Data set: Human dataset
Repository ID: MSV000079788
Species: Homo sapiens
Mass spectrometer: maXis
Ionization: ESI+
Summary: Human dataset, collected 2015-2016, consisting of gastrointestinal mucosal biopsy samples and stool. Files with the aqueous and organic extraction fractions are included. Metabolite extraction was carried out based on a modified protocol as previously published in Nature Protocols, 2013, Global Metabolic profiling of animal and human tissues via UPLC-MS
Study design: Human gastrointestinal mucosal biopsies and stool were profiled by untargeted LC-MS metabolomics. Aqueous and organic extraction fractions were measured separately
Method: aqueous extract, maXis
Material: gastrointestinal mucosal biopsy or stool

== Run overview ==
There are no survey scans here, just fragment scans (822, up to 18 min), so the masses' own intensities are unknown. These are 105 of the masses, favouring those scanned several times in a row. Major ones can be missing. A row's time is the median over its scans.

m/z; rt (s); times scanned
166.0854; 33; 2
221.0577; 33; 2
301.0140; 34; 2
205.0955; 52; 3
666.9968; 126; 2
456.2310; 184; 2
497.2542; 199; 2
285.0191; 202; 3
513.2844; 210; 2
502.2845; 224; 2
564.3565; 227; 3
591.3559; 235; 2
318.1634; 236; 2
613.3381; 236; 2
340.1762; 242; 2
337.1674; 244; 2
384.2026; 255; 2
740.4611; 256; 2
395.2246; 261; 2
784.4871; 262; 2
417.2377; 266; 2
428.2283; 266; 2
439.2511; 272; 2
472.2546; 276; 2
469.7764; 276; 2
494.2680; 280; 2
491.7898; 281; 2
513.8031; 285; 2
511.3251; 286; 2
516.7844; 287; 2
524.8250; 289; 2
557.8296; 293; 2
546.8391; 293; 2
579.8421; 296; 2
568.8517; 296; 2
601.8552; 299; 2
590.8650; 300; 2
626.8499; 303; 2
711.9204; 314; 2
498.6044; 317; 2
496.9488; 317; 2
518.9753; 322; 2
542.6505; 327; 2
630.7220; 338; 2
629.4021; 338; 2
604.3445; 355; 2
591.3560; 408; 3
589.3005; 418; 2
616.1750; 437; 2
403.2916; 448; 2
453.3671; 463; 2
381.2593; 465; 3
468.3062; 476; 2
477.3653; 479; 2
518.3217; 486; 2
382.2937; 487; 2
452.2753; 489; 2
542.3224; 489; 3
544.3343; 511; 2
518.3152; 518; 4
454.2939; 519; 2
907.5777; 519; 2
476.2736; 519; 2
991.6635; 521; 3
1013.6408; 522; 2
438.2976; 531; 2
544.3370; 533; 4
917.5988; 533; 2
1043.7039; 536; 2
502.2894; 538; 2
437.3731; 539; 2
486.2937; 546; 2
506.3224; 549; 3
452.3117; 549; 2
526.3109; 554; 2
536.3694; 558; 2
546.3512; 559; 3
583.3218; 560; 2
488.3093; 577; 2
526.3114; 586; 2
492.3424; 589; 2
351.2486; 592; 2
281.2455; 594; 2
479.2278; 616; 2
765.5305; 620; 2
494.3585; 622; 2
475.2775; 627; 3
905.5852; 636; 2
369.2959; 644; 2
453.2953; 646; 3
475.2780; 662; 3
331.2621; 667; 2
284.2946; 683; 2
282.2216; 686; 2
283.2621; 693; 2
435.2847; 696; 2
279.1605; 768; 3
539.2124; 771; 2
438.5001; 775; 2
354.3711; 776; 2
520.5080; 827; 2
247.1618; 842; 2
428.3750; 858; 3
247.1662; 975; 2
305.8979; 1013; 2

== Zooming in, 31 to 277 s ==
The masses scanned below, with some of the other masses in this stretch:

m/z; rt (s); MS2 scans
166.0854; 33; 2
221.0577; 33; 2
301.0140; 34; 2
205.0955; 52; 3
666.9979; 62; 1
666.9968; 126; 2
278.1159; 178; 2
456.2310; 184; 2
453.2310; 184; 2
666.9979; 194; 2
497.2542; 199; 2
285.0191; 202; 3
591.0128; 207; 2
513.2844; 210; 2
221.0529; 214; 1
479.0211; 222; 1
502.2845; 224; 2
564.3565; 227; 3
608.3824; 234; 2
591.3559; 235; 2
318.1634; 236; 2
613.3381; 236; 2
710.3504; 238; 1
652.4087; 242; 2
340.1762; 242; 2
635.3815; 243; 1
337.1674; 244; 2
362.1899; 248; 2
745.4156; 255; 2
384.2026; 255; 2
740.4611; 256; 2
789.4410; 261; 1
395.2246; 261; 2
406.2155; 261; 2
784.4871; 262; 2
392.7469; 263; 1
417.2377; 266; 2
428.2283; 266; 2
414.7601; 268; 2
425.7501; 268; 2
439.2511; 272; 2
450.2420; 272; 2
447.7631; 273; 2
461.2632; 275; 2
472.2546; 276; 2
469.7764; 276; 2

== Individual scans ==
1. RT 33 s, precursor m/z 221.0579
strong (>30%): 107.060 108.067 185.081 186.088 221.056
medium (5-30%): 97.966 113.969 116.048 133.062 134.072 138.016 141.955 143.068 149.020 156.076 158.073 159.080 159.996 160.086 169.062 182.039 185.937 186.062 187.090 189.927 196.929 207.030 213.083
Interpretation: Likely formula C10H9ClN4 ([M+H]+, ion C10H10ClN4+). Confidence 0.76.
Assigned peaks: 107.060: C6H7N2+; 116.048: C8H6N+; 134.072: C7H8N3+; 160.086: C9H10N3+; 185.081: C10H9N4+; 221.056: C10H10ClN4+ precursor
Possible structures for C10H9ClN4 [M+H]+ (probability): 22% 4-N-(6-chloropyridazin-3-yl)benzene-1,4-diamine, Nc1ccc(Nc2ccc(Cl)nn2)cc1; 78% other

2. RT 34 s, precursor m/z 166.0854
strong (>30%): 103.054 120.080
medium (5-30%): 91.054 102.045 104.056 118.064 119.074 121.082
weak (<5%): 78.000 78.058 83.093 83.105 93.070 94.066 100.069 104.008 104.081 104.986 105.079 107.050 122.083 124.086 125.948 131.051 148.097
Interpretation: Tentatively Phenylalanine, NC(Cc1ccccc1)C(=O)O (C9H11NO2, [M+H]+). Confidence 0.66.
Assigned peaks: 91.054: C7H7+; 103.054: C8H7+; 118.064: C8H8N+; 120.080: C8H10N+
Possible structures for C9H11NO2 [M+H]+ (probability): 66% Phenylalanine, NC(Cc1ccccc1)C(=O)O; 34% other

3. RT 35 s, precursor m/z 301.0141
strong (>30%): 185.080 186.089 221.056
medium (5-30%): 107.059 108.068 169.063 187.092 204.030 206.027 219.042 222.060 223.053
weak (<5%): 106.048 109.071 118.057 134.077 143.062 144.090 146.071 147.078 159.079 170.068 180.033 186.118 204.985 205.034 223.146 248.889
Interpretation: Losses from the precursor: SO3 to 221.056. Candidate ion formulas, none certain: C10H10ClN4O3S+ 0.11.

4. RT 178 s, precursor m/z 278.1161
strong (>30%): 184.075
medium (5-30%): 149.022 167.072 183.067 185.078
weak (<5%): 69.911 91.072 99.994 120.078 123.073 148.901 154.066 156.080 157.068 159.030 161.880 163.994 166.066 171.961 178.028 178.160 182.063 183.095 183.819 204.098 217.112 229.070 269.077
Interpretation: Candidate ion formulas, none certain: C10H20N3O4S+ 0.11. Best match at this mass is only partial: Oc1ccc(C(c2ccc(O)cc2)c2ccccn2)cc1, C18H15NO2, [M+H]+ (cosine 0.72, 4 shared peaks).

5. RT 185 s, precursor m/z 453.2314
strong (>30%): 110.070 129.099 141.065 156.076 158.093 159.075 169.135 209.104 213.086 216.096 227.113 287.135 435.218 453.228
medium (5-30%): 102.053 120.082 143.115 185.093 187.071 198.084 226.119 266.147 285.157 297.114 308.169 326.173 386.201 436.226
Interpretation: Losses from the precursor: H2O to 435.218. Low-mass fragments fit 102.053 C4H8NO2+.

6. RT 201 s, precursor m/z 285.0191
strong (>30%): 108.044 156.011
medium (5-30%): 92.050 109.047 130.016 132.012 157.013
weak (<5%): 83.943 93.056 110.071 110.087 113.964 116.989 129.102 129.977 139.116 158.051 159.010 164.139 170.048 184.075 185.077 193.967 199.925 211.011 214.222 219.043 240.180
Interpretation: Likely Sulfachloropyridazine, Nc1ccc(S(=O)(=O)Nc2ccc(Cl)nn2)cc1 (C10H9ClN4O2S, [M+H]+). Confidence 0.75. Likely class: Benzene and substituted derivatives.
Assigned peaks: 92.050: C6H6N+ (piece *c1ccc(N)cc1); 108.044: C6H6NO+; 130.016: C4H5ClN3+ (piece *Nc1ccc(Cl)nn1); 132.012: C4H6NO2S+; 156.011: C6H6NO2S+ (piece *S(=O)(=O)c1ccc(N)cc1)
Possible structures for C10H9ClN4O2S [M+H]+ (probability): 75% Sulfachloropyridazine, Nc1ccc(S(=O)(=O)Nc2ccc(Cl)nn2)cc1; 4% Sulfaclozine, Nc1ccc(S(=O)(=O)Nc2cncc(Cl)n2)cc1; 21% other

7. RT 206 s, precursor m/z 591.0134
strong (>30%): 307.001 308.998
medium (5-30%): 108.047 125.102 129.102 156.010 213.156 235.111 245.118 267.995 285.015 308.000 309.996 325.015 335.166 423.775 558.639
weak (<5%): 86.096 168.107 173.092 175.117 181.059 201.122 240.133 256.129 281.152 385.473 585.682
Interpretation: Appears at about the same time as scan 6, and together they fit one molecule, C10H9ClN4O2S, as [M+H]+ there and [2M+Na]+ here. So this ion is probably C20H18Cl2N8NaO4S2+.
Assigned peaks: 86.096: C5H12N+; 108.047: C3H10NOS+; 129.102: C6H13N2O+; 281.152: C15H17N6+

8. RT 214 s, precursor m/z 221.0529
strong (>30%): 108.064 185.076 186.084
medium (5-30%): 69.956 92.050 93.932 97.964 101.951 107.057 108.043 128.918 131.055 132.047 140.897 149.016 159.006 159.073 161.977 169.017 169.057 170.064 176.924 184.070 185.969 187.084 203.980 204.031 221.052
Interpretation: Losses from the precursor: HCl to 185.076. Low-mass fragments fit 108.064 C3H10NO3+, 92.050 C6H6N+.

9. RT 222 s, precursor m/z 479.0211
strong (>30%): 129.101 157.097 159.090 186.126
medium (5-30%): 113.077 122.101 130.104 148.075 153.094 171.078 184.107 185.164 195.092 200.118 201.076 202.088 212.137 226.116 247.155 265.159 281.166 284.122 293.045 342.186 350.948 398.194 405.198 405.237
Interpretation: Not annotated.

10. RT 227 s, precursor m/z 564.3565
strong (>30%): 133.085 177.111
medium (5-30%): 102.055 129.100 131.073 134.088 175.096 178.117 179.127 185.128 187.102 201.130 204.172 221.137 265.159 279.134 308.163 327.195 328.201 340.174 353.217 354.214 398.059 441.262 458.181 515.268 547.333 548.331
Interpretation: Likely dodecaethylene glycol, OCCOCCOCCOCCOCCOCCOCCOCCOCCOCCOCCOCCO (C24H50O13, [M+NH4]+). Confidence 0.81.
Assigned peaks: 133.085: C6H13O3+ (piece *CCOCCOCCO); 175.096: C8H15O4+; 177.111: C8H17O4+ (piece *CCOCCOCCOCCO); 179.127: C8H19O4+ (piece *CCOCCOCCOCCO); 221.137: C10H21O5+ (piece *CCOCCOCCOCCOCCO); 265.159: C19H21O+; 308.163: C20H22NO2+; 547.333: C24H51O13+
Possible structures for C24H50O13 [M+NH4]+ (probability): 81% dodecaethylene glycol, OCCOCCOCCOCCOCCOCCOCCOCCOCCOCCOCCOCCO; 19% other

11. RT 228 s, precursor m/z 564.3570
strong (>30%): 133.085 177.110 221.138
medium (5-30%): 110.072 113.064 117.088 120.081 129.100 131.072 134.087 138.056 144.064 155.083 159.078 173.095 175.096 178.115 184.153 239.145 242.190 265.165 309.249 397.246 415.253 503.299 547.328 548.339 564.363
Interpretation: Likely dodecaethylene glycol, OCCOCCOCCOCCOCCOCCOCCOCCOCCOCCOCCOCCO (C24H50O13, [M+NH4]+). Confidence 0.81.
Assigned peaks: 133.085: C6H13O3+ (piece *CCOCCOCCO); 173.095: C12H13O+; 175.096: C8H15O4+; 221.138: C10H21O5+ (piece *CCOCCOCCOCCOCCO); 242.190: C17H24N+; 265.165: C12H25O6+ (piece *CCOCCOCCOCCOCCOCCO); 415.253: C18H39O10+ (piece *OCCOCCOCCOCCOCCOCCOCCOCCOCCO); 547.328: C24H51O13+; 564.363: C24H54NO13+ precursor
Possible structures for C24H50O13 [M+NH4]+ (probability): 81% dodecaethylene glycol, OCCOCCOCCOCCOCCOCCOCCOCCOCCOCCOCCOCCO; 19% other

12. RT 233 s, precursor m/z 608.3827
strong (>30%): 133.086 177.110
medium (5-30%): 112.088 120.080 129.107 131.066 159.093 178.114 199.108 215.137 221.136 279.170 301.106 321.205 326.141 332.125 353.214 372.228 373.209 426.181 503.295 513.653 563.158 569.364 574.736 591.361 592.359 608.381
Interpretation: Likely HO-PEG13-OH, OCCOCCOCCOCCOCCOCCOCCOCCOCCOCCOCCOCCOCCO (C26H54O14, [M+NH4]+). Confidence 0.85.
Assigned peaks: 133.086: C6H13O3+ (piece *CCOCCOCCO); 177.110: C8H17O4+ (piece *CCOCCOCCOCCO); 221.136: C10H21O5+ (piece *CCOCCOCCOCCOCCO); 301.106: C17H17O5+; 321.205: C19H29O4+; 373.209: C15H33O10+; 591.361: C26H55O14+; 608.381: C26H58NO14+ precursor
Possible structures for C26H54O14 [M+NH4]+ (probability): 85% HO-PEG13-OH, OCCOCCOCCOCCOCCOCCOCCOCCOCCOCCOCCOCCOCCO; 15% other

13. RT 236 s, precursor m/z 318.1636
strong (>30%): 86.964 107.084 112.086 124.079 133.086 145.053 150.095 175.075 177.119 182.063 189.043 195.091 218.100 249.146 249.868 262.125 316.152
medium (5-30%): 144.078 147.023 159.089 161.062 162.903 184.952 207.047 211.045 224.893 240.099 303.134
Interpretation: Best ion formula, uncertain: C13H24N3O6+. The call may need more than this one scan.

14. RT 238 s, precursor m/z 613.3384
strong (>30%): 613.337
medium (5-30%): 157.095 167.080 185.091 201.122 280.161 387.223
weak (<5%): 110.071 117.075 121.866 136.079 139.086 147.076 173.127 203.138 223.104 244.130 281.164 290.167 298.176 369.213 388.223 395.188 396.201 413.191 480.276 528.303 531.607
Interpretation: Appears at about the same time as scan 12, and the two masses fit one molecule, C26H54O14, as [M+NH4]+ there and [M+Na]+ here. That would make the ion C26H54NaO14+.

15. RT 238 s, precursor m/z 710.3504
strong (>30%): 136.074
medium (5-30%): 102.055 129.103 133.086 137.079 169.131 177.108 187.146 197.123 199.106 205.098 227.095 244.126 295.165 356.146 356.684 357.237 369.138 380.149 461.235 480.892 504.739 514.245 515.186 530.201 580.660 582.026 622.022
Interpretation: Low-mass fragments fit 129.103 C6H13N2O+, 102.055 C4H8NO2+.

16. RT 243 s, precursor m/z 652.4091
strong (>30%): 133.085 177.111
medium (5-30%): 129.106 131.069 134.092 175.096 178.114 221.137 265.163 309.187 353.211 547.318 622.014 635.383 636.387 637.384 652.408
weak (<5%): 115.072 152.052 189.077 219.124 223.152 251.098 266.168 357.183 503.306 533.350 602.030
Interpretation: Tentatively HO-PEG14-OH, OCCOCCOCCOCCOCCOCCOCCOCCOCCOCCOCCOCCOCCOCCO (C28H58O15, [M+NH4]+). Confidence 0.50.
Assigned peaks: 131.069: C6H11O3+; 133.085: C6H13O3+; 175.096: C8H15O4+; 177.111: C8H17O4+; 189.077: C8H13O5+; 221.137: C10H21O5+; 223.152: C10H23O5+; 265.163: C12H25O6+; 353.211: C23H29O3+; 357.183: C25H25O2+; 503.306: C22H47O12+; 635.383: C28H59O15+; 652.408: C28H62NO15+ precursor
Possible structures for C28H58O15 [M+NH4]+ (probability): 50% HO-PEG14-OH, OCCOCCOCCOCCOCCOCCOCCOCCOCCOCCOCCOCCOCCOCCO; 50% other

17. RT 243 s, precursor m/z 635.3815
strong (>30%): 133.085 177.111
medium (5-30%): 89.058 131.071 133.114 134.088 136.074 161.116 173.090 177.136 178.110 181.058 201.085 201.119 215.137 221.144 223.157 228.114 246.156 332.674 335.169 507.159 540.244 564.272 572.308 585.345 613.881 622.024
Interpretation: Appears at about the same time as scan 16, and the two masses fit one molecule, C28H58O15, as [M+NH4]+ there and [M+H]+ here. Likely HO-PEG14-OH, OCCOCCOCCOCCOCCOCCOCCOCCOCCOCCOCCOCCOCCOCCO (C28H58O15, [M+H]+). Confidence 0.81.
Assigned peaks: 89.058: C4H9O2+ (piece *CCOCCO); 131.071: C6H11O3+; 133.085: C6H13O3+ (piece *CCOCCOCCO); 161.116: C8H17O3+; 177.111: C8H17O4+ (piece *CCOCCOCCOCCO); 335.169: C15H27O8+; 585.345: C27H53O13+
Possible structures for C28H58O15 [M+H]+ (probability): 81% HO-PEG14-OH, OCCOCCOCCOCCOCCOCCOCCOCCOCCOCCOCCOCCOCCOCCO; 5% COC(COCCO)COCC(COCC(COCC(COCC(COCC(COCCO)OC)OC)OC)OC)OC; 14% other

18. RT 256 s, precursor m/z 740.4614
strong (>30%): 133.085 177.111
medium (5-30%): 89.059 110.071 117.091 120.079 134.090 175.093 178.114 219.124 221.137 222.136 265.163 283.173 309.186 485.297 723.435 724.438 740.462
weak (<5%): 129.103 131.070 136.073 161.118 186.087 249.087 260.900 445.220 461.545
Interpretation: [M+NH4]+ of C32H66O17; probably HO-PEG16-OH, OCCOCCOCCOCCOCCOCCOCCOCCOCCOCCOCCOCCOCCOCCOCCOCCO or a near isomer. Confidence 0.71.
Assigned peaks: 89.059: C4H9O2+; 117.091: C6H13O2+; 131.070: C6H11O3+; 133.085: C6H13O3+; 177.111: C8H17O4+; 221.137: C10H21O5+; 265.163: C12H25O6+; 283.173: C12H27O7+; 309.186: C21H25O2+; 723.435: C32H67O17+; 740.462: C32H70NO17+ precursor
Possible structures for C32H66O17 [M+NH4]+ (probability): 46% HO-PEG16-OH, OCCOCCOCCOCCOCCOCCOCCOCCOCCOCCOCCOCCOCCOCCOCCOCCO; 5% CCOC(O)COCCOCCOCCOCCOCCOCCOCCOCCOCCOCCOCCOCCOCCOCCO; 49% other

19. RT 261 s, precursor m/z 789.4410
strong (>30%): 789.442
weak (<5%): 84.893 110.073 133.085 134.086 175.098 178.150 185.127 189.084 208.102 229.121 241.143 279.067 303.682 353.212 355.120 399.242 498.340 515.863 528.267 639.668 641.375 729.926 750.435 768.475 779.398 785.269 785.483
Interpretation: The ion is C34H70NaO18+. Another ion of the same compound would help confirm this.

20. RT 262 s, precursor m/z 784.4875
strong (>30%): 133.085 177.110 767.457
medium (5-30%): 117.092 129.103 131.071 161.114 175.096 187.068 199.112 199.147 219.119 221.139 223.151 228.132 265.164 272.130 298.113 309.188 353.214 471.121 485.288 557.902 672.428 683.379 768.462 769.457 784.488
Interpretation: [M+NH4]+ of C34H70O18; a weak lead is HO-PEG17-OH, OCCOCCOCCOCCOCCOCCOCCOCCOCCOCCOCCOCCOCCOCCOCCOCCOCCO or something close to it. Confidence 0.70.
Assigned peaks: 117.092: C6H13O2+; 131.071: C6H11O3+; 133.085: C6H13O3+; 175.096: C8H15O4+; 177.110: C8H17O4+; 199.112: C14H15O+; 199.147: C15H19+; 221.139: C10H21O5+; 265.164: C12H25O6+; 272.130: C9H22NO8+; 298.113: C10H20NO9+; 309.188: C14H29O7+; 353.214: C16H33O8+; 767.457: C34H71O18+; 784.488: C34H74NO18+ precursor
Possible structures for C34H70O18 [M+NH4]+ (probability): 33% HO-PEG17-OH, OCCOCCOCCOCCOCCOCCOCCOCCOCCOCCOCCOCCOCCOCCOCCOCCOCCO; 67% other

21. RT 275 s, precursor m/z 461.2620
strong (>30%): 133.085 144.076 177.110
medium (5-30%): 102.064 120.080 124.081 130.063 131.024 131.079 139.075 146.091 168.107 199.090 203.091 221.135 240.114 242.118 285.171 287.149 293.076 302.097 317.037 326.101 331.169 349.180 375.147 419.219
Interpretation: Low-mass fragments fit 146.091 C5H12N3O2+, 120.080 C8H10N+, 102.064 C3H8N3O+.

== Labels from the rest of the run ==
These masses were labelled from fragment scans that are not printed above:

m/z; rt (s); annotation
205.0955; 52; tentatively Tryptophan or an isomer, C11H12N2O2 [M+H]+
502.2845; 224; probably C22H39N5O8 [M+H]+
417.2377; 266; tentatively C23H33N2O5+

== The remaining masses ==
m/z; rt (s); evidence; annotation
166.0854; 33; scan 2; tentatively Phenylalanine, C9H11NO2 [M+H]+
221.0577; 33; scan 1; probably C10H9ClN4 [M+H]+
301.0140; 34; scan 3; unknown
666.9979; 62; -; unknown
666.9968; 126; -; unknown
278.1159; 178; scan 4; unknown
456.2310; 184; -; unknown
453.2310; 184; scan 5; unknown
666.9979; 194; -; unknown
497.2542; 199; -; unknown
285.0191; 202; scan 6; likely Sulfachloropyridazine, C10H9ClN4O2S [M+H]+, often an added standard
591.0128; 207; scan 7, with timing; probably [2M+Na]+ of the molecule that gives 285.0191 (likely Sulfachloropyridazine), often an added standard
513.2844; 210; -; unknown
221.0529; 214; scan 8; unknown
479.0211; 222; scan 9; unknown
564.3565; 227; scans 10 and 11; likely dodecaethylene glycol, C24H50O13 [M+NH4]+, usually a lab contaminant
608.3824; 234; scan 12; likely HO-PEG13-OH, C26H54O14 [M+NH4]+, usually a lab contaminant
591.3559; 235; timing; probably [M+H]+ of the molecule that gives 608.3824 (likely HO-PEG13-OH), usually a lab contaminant
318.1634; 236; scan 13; tentatively C13H24N3O6+
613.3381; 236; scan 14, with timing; probably [M+Na]+ of the molecule that gives 608.3824 (likely HO-PEG13-OH), usually a lab contaminant
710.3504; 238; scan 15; unknown
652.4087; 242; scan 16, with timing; probably [M+NH4]+ of the molecule that gives 635.3815 (likely HO-PEG14-OH), usually a lab contaminant
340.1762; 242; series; probably an ethoxylated polymer, in a series with steps of C2H4O
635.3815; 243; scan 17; likely HO-PEG14-OH, C28H58O15 [M+H]+, usually a lab contaminant
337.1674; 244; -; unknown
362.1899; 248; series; probably an ethoxylated polymer, in a series with steps of C2H4O
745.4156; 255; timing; probably [M+Na]+ of the molecule that gives 740.4611 (likely HO-PEG16-OH or an isomer), usually a lab contaminant
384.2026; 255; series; probably an ethoxylated polymer, in a series with steps of C2H4O
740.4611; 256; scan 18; likely HO-PEG16-OH or an isomer, C32H66O17 [M+NH4]+, usually a lab contaminant
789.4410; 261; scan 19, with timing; probably [M+Na]+ of the molecule that gives 784.4871 (tentatively HO-PEG17-OH or an isomer), usually a lab contaminant
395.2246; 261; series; probably an ethoxylated polymer, in a series with steps of C2H4O
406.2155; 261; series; probably an ethoxylated polymer, in a series with steps of C2H4O
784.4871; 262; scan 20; tentatively HO-PEG17-OH or an isomer, C34H70O18 [M+NH4]+, usually a lab contaminant
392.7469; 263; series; probably an ethoxylated polymer, in a series with steps of C2H4O
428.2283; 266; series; probably an ethoxylated polymer, in a series with steps of C2H4O
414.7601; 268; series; probably an ethoxylated polymer, in a series with steps of C2H4O
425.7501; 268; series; probably an ethoxylated polymer, in a series with steps of C2H4O
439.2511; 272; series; probably an ethoxylated polymer, in a series with steps of C2H4O
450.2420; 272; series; probably an ethoxylated polymer, in a series with steps of C2H4O
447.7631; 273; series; probably an ethoxylated polymer, in a series with steps of C2H4O
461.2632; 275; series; probably an ethoxylated polymer, in a series with steps of C2H4O
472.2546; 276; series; probably an ethoxylated polymer, in a series with steps of C2H4O
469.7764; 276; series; probably an ethoxylated polymer, in a series with steps of C2H4O

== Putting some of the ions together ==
- At 202 s, 2 masses probably come from one molecule, likely Sulfachloropyridazine (C10H9ClN4O2S), often an added standard: 285.0191 [M+H]+ and 591.0128 [2M+Na]+.
- At 234 s, 3 masses probably come from one molecule, likely HO-PEG13-OH (C26H54O14), usually a lab contaminant: 608.3824 [M+NH4]+, 591.3559 [M+H]+ and 613.3381 [M+Na]+.
- At 243 s, 2 masses probably come from one molecule, likely HO-PEG14-OH (C28H58O15), usually a lab contaminant: 635.3815 [M+H]+ and 652.4087 [M+NH4]+.
- At 256 s, 2 masses probably come from one molecule, likely HO-PEG16-OH or an isomer (C32H66O17), usually a lab contaminant: 740.4611 [M+NH4]+ and 745.4156 [M+Na]+.
- At 262 s, 2 masses probably come from one molecule, tentatively HO-PEG17-OH or an isomer (C34H70O18), usually a lab contaminant: 784.4871 [M+NH4]+ and 789.4410 [M+Na]+.